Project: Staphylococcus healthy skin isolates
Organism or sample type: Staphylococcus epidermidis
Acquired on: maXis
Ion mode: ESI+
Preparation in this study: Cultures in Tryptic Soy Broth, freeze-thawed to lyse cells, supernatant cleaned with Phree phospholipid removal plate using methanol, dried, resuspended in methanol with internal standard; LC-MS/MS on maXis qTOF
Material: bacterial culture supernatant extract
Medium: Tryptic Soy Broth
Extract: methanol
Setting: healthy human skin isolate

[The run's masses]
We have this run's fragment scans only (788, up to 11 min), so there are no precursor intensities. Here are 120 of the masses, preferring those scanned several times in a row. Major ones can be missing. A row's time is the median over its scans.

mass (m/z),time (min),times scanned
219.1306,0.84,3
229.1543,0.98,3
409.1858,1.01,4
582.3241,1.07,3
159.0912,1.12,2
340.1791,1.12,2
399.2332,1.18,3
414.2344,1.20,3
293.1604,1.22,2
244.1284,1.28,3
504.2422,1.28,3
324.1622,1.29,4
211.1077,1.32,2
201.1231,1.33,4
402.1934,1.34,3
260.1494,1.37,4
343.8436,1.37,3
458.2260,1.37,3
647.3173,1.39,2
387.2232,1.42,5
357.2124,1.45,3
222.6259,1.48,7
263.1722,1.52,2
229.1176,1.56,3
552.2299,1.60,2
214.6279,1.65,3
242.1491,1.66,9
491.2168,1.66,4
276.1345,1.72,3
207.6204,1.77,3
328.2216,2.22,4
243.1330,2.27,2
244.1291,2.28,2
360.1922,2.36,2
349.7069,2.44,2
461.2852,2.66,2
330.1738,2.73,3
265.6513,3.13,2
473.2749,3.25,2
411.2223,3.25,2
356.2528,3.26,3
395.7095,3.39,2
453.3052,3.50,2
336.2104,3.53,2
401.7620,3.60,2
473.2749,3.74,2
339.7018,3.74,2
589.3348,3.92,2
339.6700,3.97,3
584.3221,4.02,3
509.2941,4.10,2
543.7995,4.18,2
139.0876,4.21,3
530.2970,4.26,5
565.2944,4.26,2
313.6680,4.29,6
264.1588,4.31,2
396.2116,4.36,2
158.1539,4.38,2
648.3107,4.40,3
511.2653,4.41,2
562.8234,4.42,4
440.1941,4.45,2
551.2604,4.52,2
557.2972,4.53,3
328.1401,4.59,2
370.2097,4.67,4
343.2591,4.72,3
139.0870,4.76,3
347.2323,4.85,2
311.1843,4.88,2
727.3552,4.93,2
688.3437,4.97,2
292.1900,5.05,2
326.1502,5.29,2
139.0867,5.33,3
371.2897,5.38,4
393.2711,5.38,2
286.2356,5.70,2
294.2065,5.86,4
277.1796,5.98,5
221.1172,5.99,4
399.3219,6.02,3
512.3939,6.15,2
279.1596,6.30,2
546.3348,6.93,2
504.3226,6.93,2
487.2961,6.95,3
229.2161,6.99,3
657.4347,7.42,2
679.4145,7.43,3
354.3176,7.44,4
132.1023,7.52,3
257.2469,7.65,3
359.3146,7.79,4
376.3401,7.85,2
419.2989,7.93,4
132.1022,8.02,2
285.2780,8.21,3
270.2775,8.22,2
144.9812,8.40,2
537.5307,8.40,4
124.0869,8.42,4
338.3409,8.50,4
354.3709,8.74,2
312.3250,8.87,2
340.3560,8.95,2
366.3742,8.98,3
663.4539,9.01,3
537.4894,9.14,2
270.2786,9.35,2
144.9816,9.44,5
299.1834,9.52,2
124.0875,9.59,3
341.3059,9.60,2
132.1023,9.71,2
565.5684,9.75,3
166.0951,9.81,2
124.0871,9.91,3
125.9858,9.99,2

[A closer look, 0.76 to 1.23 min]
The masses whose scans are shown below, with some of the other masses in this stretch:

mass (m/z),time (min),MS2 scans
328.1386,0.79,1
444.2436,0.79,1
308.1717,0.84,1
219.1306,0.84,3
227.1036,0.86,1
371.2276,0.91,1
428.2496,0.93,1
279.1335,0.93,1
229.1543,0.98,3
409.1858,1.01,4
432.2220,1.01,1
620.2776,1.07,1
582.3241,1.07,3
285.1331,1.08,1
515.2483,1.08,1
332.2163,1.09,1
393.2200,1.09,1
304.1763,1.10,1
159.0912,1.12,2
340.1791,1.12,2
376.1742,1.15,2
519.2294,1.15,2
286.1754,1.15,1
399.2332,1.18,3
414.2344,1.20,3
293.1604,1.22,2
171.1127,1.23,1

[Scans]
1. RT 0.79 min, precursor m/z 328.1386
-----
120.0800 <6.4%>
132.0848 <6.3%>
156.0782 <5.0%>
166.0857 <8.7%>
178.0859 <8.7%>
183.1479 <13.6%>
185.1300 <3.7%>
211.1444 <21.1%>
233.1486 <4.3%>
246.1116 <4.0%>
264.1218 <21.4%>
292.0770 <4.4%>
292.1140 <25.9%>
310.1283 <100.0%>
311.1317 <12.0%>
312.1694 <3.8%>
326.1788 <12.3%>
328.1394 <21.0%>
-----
Fragment formulas: 310.1283 C15H20NO6+, 264.1218 C14H18NO4+. Likely formula C15H21NO7 ([M+H]+, ion C15H22NO7+). (p = 0.78)

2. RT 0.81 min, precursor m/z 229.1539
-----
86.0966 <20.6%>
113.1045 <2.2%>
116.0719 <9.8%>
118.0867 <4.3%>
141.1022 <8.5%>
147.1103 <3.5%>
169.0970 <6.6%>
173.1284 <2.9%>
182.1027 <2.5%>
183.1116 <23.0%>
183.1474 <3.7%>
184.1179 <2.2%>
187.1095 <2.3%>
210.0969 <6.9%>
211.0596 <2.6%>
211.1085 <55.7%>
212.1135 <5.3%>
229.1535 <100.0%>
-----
Peaks explained: 183.1116 C9H15N2O2+, 86.0966 C5H12N+. Ion formula probably C11H21N2O3+. (p = 0.69). Class: Carboxylic acids and derivatives.
Candidates for C11H20N2O3 [M+H]+, with the chance of each:
H-Ile-Pro-OH, CCC(C)C(N)C(=O)N1CCCC1C(=O)O, p=12%
Leucylproline, CC(C)CC(N)C(=O)N1CCCC1C(=O)O, p=11%
none of these, p=77%

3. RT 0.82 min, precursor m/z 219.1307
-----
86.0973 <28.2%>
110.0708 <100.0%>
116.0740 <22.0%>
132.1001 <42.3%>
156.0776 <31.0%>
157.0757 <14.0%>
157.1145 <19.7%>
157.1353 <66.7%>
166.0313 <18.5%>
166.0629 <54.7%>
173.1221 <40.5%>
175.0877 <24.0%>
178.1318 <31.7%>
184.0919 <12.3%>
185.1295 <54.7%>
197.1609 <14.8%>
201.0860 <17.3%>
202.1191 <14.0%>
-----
Ion formula probably C9H19N2O4+. The call may need more than this one scan.

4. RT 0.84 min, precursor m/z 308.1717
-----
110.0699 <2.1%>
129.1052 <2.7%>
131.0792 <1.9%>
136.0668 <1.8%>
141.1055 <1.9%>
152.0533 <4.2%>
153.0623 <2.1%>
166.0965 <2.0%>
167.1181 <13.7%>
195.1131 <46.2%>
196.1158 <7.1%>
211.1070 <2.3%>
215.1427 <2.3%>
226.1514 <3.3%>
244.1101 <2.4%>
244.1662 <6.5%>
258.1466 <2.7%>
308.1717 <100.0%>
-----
Likely formula C14H21N5O3 ([M+H]+, ion C14H22N5O3+). This scan alone may not settle the call. (p = 0.74)

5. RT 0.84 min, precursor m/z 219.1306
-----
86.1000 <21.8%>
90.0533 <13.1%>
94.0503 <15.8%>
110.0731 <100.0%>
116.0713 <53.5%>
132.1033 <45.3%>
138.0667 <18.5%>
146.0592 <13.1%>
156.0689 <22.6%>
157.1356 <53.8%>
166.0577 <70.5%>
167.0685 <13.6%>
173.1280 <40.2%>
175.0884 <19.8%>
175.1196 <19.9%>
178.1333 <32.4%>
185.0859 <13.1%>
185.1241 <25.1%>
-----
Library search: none. No confident formula. Fragments with one fitting formula: 90.0533 C3H8NO2+.

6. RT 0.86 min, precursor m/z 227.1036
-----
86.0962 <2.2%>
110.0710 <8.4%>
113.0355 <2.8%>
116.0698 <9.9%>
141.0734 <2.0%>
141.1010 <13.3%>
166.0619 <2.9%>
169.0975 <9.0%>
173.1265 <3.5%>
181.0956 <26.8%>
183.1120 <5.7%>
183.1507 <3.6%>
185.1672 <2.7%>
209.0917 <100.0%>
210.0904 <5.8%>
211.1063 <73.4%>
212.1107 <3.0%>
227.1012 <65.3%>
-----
Assigned ions: 209.0917 C10H13N2O3+, 183.1120 C9H15N2O2+, 181.0956 C9H13N2O2+, 169.0975 C8H13N2O2+, 141.1010 C7H13N2O+, 116.0698 C5H10NO2+. Ion formula probably C10H15N2O4+. (p = 0.66).
Candidates for C10H14N2O4 [M+H]+, with the chance of each:
Cyclo(Pro-Glu), O=C(O)CCC1NC(=O)C2CCCN2C1=O, p=35%
none of these, p=65%

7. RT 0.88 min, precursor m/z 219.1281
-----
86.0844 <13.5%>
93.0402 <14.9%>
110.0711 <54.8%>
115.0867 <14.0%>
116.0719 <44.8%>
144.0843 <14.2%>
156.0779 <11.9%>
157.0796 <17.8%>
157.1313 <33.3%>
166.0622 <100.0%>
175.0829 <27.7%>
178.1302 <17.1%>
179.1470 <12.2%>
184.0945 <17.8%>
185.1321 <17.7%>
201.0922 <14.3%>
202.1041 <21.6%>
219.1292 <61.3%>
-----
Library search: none. No confident formula. Fragments with one fitting formula: 115.0867 C5H11N2O+.

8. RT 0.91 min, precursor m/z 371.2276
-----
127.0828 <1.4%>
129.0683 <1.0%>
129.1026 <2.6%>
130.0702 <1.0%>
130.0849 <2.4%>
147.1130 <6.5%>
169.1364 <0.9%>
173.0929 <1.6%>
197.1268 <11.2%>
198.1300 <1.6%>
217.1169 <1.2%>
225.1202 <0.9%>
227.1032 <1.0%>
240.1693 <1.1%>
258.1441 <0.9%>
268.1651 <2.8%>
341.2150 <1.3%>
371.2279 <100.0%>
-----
Fragments: 268.1651 C13H22N3O3+, 197.1268 C10H17N2O2+, 147.1130 C6H15N2O2+, 129.1026 C6H13N2O+. Ion formula probably C17H31N4O5+. (p = 0.52)

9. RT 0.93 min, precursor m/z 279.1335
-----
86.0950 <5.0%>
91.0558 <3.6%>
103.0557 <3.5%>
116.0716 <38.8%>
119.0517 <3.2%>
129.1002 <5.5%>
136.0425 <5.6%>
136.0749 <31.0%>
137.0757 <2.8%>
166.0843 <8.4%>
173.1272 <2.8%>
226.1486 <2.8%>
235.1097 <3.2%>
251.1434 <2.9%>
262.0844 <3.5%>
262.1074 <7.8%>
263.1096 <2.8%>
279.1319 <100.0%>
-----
Fragments: 262.1074 C14H16NO4+, 166.0843 C9H12NO2+, 136.0749 C8H10NO+, 116.0716 C5H10NO2+. Likely tyrosyl-proline, NC(Cc1ccc(O)cc1)C(=O)N1CCCC1C(=O)O or a close isomer (C14H18N2O4, [M+H]+). (p = 0.75). Class: Carboxylic acids and derivatives.
Candidates for C14H18N2O4 [M+H]+, with the chance of each:
tyrosyl-proline, NC(Cc1ccc(O)cc1)C(=O)N1CCCC1C(=O)O, p=43%
none of these, p=57%

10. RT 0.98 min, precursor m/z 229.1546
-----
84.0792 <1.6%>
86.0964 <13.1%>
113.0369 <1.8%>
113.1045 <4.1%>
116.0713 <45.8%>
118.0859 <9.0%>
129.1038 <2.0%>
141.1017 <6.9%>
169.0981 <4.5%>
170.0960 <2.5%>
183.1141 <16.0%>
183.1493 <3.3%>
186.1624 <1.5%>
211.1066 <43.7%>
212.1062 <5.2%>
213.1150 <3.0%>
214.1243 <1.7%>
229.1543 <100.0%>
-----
Peaks explained: 183.1141 C9H15N2O2+, 116.0713 C5H10NO2+. Ion formula probably C11H21N2O3+. (p = 0.69).
Candidates for C11H20N2O3 [M+H]+, with the chance of each:
H-Ile-Pro-OH, CCC(C)C(N)C(=O)N1CCCC1C(=O)O, p=12%
Leucylproline, CC(C)CC(N)C(=O)N1CCCC1C(=O)O, p=11%
none of these, p=77%

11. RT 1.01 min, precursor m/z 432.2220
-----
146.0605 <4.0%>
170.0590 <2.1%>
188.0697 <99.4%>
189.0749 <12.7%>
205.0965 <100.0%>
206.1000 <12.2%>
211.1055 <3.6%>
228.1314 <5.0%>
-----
Fragments: 205.0965 C11H13N2O2+, 188.0697 C11H10NO2+, 146.0605 C9H8NO+. Tentatively CC(C)CC(NC(=O)C(N)CC(N)=O)C(=O)NC(Cc1c[nH]c2ccccc12)C(=O)O or a related isomer (C21H29N5O5, [M+H]+). (p = 0.52). Class: Polypeptides.
Candidates for C21H29N5O5 [M+H]+, with the chance of each:
CC(C)CC(NC(=O)C(N)CC(N)=O)C(=O)NC(Cc1c[nH]c2ccccc12)C(=O)O, p=23%
CCC(C)C(NC(=O)C(N)CC(N)=O)C(=O)NC(Cc1c[nH]c2ccccc12)C(=O)O, p=7%
none of these, p=70%

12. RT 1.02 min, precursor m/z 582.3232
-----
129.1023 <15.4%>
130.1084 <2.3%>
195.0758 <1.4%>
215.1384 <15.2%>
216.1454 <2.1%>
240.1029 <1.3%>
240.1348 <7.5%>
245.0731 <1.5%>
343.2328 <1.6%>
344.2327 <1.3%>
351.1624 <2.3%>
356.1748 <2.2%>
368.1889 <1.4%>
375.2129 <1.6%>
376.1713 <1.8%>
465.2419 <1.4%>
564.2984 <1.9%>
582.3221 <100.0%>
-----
Peaks explained: 465.2419 C21H33N6O6+, 356.1748 C11H26N5O8+, 240.1348 C11H18N3O3+, 216.1454 C8H18N5O2+, 215.1384 C10H19N2O3+, 129.1023 C6H13N2O+. Likely formula C26H43N7O8 ([M+H]+, ion C26H44N7O8+). (p = 0.81).
Candidates for C26H43N7O8 [M+H]+, with the chance of each:
CC(C)C(NC(=O)C1CCCN1C(=O)C(CCCCN)NC(=O)C(CCC(N)=O)NC(=O)C1CCC(=O)N1)C(=O)O (in silico), p=15%
none of these, p=85%

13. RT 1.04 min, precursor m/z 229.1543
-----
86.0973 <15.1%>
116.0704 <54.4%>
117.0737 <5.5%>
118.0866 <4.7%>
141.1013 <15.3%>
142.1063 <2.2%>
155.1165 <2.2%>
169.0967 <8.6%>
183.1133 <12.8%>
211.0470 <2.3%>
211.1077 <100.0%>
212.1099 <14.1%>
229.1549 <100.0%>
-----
Assigned ions: 183.1133 C9H15N2O2+, 169.0967 C8H13N2O2+, 141.1013 C7H13N2O+, 118.0866 C5H12NO2+, 116.0704 C5H10NO2+, 86.0973 C5H12N+. Likely formula C11H20N2O3 ([M+H]+, ion C11H21N2O3+).

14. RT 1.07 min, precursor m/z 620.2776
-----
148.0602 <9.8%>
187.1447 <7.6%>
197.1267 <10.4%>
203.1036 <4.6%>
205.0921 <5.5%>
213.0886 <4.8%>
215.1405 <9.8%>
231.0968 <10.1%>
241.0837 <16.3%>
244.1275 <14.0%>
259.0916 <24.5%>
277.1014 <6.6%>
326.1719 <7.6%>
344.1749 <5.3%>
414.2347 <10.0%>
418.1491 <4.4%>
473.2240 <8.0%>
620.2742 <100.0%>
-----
Appears at about the same time as scan 12, and together they fit one molecule, C26H43N7O8, as [M+H]+ there and [M+K]+ here. Going by this scan only: Likely formula C25H41N5O13 ([M+H]+, ion C25H42N5O13+). (p = 0.91) Class: Polypeptides. This scan alone may not settle the call.

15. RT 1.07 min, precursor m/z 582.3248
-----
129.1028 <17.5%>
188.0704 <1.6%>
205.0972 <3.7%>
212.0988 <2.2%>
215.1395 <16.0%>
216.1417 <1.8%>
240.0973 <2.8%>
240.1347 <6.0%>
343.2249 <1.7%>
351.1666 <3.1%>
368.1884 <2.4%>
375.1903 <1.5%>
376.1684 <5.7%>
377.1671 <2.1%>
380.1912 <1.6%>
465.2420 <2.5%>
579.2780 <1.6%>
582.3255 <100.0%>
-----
Fragments: 240.1347 C11H18N3O3+, 215.1395 C10H19N2O3+, 129.1028 C6H13N2O+. Likely formula C26H43N7O8 ([M+H]+, ion C26H44N7O8+). (p = 0.81).
Candidates for C26H43N7O8 [M+H]+, with the chance of each:
CC(C)C(NC(=O)C1CCCN1C(=O)C(CCCCN)NC(=O)C(CCC(N)=O)NC(=O)C1CCC(=O)N1)C(=O)O (in silico), p=15%
none of these, p=85%

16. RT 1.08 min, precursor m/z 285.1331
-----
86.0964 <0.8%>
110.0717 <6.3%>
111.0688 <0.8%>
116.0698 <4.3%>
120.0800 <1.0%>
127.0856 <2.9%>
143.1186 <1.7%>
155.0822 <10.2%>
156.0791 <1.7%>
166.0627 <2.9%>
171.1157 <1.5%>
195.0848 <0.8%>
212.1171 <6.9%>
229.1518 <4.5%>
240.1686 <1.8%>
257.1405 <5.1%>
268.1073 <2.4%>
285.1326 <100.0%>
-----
Assigned product ions: 257.1405 C14H17N4O+, 212.1171 C13H14N3+, 166.0627 C7H8N3O2+, 155.0822 C7H11N2O2+, 116.0698 C5H10NO2+, 110.0717 C5H8N3+. Tentatively CYCLO(-HIS-PHE), O=C1NC(Cc2cnc[nH]2)C(=O)NC1Cc1ccccc1 or a related isomer (C15H16N4O2, [M+H]+). (p = 0.60)

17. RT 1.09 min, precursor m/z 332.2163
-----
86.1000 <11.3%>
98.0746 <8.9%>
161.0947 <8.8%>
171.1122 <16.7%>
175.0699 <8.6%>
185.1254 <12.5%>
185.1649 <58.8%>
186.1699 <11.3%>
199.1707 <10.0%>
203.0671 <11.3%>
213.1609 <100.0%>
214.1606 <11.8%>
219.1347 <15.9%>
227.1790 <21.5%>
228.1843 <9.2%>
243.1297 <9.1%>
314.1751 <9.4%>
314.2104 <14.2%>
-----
Likely formula C15H29N3O5 ([M+H]+, ion C15H30N3O5+). This scan alone may not settle the call. (p = 0.80).
Candidates for C15H29N3O5 [M+H]+, with the chance of each:
Leu-Val-Thr, CC(C)CC(N)C(=O)NC(C(=O)NC(C(=O)O)C(C)O)C(C)C, p=11%
Ile-Val-Thr, CCC(C)C(N)C(=O)NC(C(=O)NC(C(=O)O)C(C)O)C(C)C, p=6%
none of these, p=83%

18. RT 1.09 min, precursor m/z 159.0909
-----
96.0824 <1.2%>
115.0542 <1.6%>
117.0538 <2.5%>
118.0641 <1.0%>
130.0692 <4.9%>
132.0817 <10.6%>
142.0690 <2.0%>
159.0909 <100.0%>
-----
Assigned ions: 132.0817 C9H10N+, 118.0641 C8H8N+, 115.0542 C9H7+. Likely formula C10H10N2 ([M+H]+, ion C10H11N2+). (p = 0.81).
Candidates for C10H10N2 [M+H]+, with the chance of each:
1,2,3,4-tetrahydropyrrolo[2,3-b]indole, c1ccc2c3c([nH]c2c1)NCC3, p=15%
none of these, p=85%

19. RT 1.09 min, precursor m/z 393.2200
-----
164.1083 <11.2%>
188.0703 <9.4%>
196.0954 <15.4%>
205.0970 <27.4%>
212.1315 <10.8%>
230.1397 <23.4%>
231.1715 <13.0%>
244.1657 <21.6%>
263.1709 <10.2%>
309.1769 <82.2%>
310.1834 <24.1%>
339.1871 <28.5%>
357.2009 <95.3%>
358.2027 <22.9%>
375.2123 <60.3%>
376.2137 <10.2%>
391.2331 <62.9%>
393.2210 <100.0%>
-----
Ion formula probably C17H33N2O8+. This scan alone may not settle the call. (p = 0.88)

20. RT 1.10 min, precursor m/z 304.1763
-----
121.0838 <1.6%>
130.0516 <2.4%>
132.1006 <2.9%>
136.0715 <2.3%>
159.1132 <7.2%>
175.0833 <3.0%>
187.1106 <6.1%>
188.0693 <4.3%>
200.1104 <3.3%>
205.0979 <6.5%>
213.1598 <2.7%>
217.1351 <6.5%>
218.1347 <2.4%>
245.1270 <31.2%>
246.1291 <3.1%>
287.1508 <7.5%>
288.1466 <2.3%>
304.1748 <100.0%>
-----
Tentatively N=C(N)NCCCC1NC(=O)C(Cc2ccccc2)NC1=O or a related isomer (C15H21N5O2, [M+H]+). (p = 0.69) Class: Carboxylic acids and derivatives. This scan alone may not settle the call.

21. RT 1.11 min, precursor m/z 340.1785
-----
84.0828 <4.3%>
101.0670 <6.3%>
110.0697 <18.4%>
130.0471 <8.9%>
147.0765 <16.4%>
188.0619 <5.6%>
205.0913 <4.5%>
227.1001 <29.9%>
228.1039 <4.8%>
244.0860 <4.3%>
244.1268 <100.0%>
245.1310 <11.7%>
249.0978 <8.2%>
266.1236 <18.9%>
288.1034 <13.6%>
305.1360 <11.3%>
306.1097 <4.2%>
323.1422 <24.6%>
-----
Ion formula probably C18H22N5O2+. This scan alone may not settle the call. Some main peaks are unassigned, so the spectrum may be mixed.

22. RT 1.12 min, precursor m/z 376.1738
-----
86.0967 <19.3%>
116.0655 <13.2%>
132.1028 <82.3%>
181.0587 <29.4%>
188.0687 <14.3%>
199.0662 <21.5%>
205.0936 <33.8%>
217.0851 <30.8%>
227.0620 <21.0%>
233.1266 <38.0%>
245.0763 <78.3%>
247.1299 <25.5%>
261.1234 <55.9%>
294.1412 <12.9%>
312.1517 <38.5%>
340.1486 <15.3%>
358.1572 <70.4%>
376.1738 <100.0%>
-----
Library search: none. No confident formula. Mass differences fit C5H7NO3 to 247.1299. Fragments with one fitting formula: 86.0967 C5H12N+. Possible markers: 86.0967 (leucine or isoleucine immonium).

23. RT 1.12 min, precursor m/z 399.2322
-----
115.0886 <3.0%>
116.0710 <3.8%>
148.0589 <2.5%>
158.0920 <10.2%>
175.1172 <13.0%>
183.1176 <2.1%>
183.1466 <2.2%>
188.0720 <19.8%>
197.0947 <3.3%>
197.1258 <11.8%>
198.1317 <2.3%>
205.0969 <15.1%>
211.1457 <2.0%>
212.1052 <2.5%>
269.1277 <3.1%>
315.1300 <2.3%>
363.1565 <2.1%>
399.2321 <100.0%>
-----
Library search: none. No confident formula. Fragments with one fitting formula: 116.0710 C5H10NO2+.

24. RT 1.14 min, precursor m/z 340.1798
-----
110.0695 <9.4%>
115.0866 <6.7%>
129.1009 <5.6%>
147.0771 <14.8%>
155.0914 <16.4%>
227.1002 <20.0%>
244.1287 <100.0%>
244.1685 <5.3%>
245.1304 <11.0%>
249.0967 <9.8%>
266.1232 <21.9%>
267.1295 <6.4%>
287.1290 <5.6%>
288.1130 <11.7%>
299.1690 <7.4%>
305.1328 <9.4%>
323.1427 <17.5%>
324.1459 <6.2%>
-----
Tentatively Alogliptin, Cn1c(=O)cc(N2CCCC(N)C2)n(Cc2ccccc2C#N)c1=O or a related isomer (C18H21N5O2, [M+H]+). This scan alone may not settle the call. (p = 0.53).
Candidates for C18H21N5O2 [M+H]+, with the chance of each:
Alogliptin, Cn1c(=O)cc(N2CCCC(N)C2)n(Cc2ccccc2C#N)c1=O, p=31%
none of these, p=69%

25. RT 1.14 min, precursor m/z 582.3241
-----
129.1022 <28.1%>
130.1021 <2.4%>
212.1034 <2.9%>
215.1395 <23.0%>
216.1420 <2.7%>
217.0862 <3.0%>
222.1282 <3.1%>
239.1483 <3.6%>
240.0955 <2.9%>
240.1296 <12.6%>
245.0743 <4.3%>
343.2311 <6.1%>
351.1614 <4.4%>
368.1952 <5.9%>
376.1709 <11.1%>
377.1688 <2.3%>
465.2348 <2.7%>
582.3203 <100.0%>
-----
Fragments: 368.1952 C16H26N5O5+, 240.1296 C6H18N5O5+, 215.1395 C10H19N2O3+, 129.1022 C6H13N2O+. Likely formula C26H43N7O8 ([M+H]+, ion C26H44N7O8+). (p = 0.82).
Candidates for C26H43N7O8 [M+H]+, with the chance of each:
CC(C)C(NC(=O)C1CCCN1C(=O)C(CCCCN)NC(=O)C(CCC(N)=O)NC(=O)C1CCC(=O)N1)C(=O)O (in silico), p=15%
none of these, p=85%

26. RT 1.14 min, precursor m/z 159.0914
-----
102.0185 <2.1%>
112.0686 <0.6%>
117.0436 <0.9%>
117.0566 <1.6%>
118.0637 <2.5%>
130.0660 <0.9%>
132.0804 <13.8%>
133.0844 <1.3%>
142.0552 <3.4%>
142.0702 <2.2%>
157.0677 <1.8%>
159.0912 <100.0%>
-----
Peaks explained: 132.0804 C9H10N+, 118.0637 C8H8N+. Tentatively 1,5-Naphthalenediamine, Nc1cccc2c(N)cccc12 (C10H10N2, [M+H]+). (p = 0.52).
Candidates for C10H10N2 [M+H]+, with the chance of each:
1,5-Naphthalenediamine, Nc1cccc2c(N)cccc12, p=52%
none of these, p=48%

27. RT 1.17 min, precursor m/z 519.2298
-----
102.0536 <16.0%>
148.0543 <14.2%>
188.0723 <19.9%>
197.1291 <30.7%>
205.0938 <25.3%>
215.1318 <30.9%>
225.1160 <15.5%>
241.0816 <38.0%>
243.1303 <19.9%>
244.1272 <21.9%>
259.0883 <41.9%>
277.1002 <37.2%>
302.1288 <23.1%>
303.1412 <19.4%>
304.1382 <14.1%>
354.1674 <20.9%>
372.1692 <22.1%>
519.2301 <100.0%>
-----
Likely formula C21H34N4O11 ([M+H]+, ion C21H35N4O11+). (p = 0.86). Class: Polypeptides. This scan alone may not settle the call.
Candidates for C21H34N4O11 [M+H]+, with the chance of each:
CC(C)CC(NC(=O)C(N)CCC(=O)O)C(=O)NC(CCC(=O)O)C(=O)NC(CCC(=O)O)C(=O)O (in silico), p=12%
none of these, p=88%

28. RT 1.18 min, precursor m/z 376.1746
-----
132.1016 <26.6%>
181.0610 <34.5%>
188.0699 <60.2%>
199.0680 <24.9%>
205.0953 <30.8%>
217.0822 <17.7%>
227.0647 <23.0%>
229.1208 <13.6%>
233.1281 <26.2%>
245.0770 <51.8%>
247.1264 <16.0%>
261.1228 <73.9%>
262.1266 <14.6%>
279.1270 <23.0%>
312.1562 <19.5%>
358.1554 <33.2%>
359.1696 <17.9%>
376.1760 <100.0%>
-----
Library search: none. No confident formula. Mass differences fit CH2O2 + H2O to 312.1562.

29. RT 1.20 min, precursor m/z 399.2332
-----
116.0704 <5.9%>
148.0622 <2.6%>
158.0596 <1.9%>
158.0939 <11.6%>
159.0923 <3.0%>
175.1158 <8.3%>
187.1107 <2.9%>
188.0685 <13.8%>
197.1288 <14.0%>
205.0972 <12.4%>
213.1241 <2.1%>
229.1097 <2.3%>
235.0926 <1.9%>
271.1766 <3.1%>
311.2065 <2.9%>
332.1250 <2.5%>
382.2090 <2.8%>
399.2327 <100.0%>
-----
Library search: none. No confident formula. Mass differences fit NH3 to 382.2090. Fragments with one fitting formula: 116.0704 C5H10NO2+.

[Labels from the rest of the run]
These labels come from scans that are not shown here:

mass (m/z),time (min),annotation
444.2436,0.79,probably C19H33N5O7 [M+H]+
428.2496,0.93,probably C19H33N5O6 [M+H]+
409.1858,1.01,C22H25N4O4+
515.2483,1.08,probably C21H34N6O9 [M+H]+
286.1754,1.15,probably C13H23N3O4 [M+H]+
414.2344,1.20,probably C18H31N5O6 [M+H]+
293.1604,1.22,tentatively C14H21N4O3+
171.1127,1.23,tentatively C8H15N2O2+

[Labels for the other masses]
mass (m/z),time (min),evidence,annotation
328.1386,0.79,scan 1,probably C15H21NO7 [M+H]+
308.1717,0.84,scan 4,probably C14H21N5O3 [M+H]+
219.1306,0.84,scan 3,tentatively C9H19N2O4+
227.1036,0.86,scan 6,tentatively C10H15N2O4+
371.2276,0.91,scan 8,tentatively C17H31N4O5+
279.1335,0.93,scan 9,"likely tyrosyl-proline or an isomer, C14H18N2O4 [M+H]+"
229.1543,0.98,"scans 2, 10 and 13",probably C11H20N2O3 [M+H]+
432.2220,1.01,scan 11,"tentatively CC(C)CC(NC(=O)C(N)CC(N)=O)C(=O)NC(Cc1c[nH]c2ccccc12)C(=O)O or an isomer, C21H29N5O5 [M+H]+"
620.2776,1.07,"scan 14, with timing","probably C25H41N5O13 [M+H]+, though it may just be [M+K]+ of the molecule that gives 582.3241 (C26H43N7O8)"
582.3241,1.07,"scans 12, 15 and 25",probably C26H43N7O8 [M+H]+
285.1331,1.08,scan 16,"tentatively CYCLO(-HIS-PHE) or an isomer, C15H16N4O2 [M+H]+"
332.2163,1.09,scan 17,probably C15H29N3O5 [M+H]+
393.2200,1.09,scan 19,tentatively C17H33N2O8+
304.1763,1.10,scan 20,"tentatively N=C(N)NCCCC1NC(=O)C(Cc2ccccc2)NC1=O or an isomer, C15H21N5O2 [M+H]+"
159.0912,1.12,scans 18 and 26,"tentatively 1,5-Naphthalenediamine, C10H10N2 [M+H]+, usually a lab contaminant"
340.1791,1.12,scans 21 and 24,"tentatively Alogliptin or an isomer, C18H21N5O2 [M+H]+"
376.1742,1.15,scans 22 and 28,unknown
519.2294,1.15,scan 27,probably C21H34N4O11 [M+H]+
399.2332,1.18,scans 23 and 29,unknown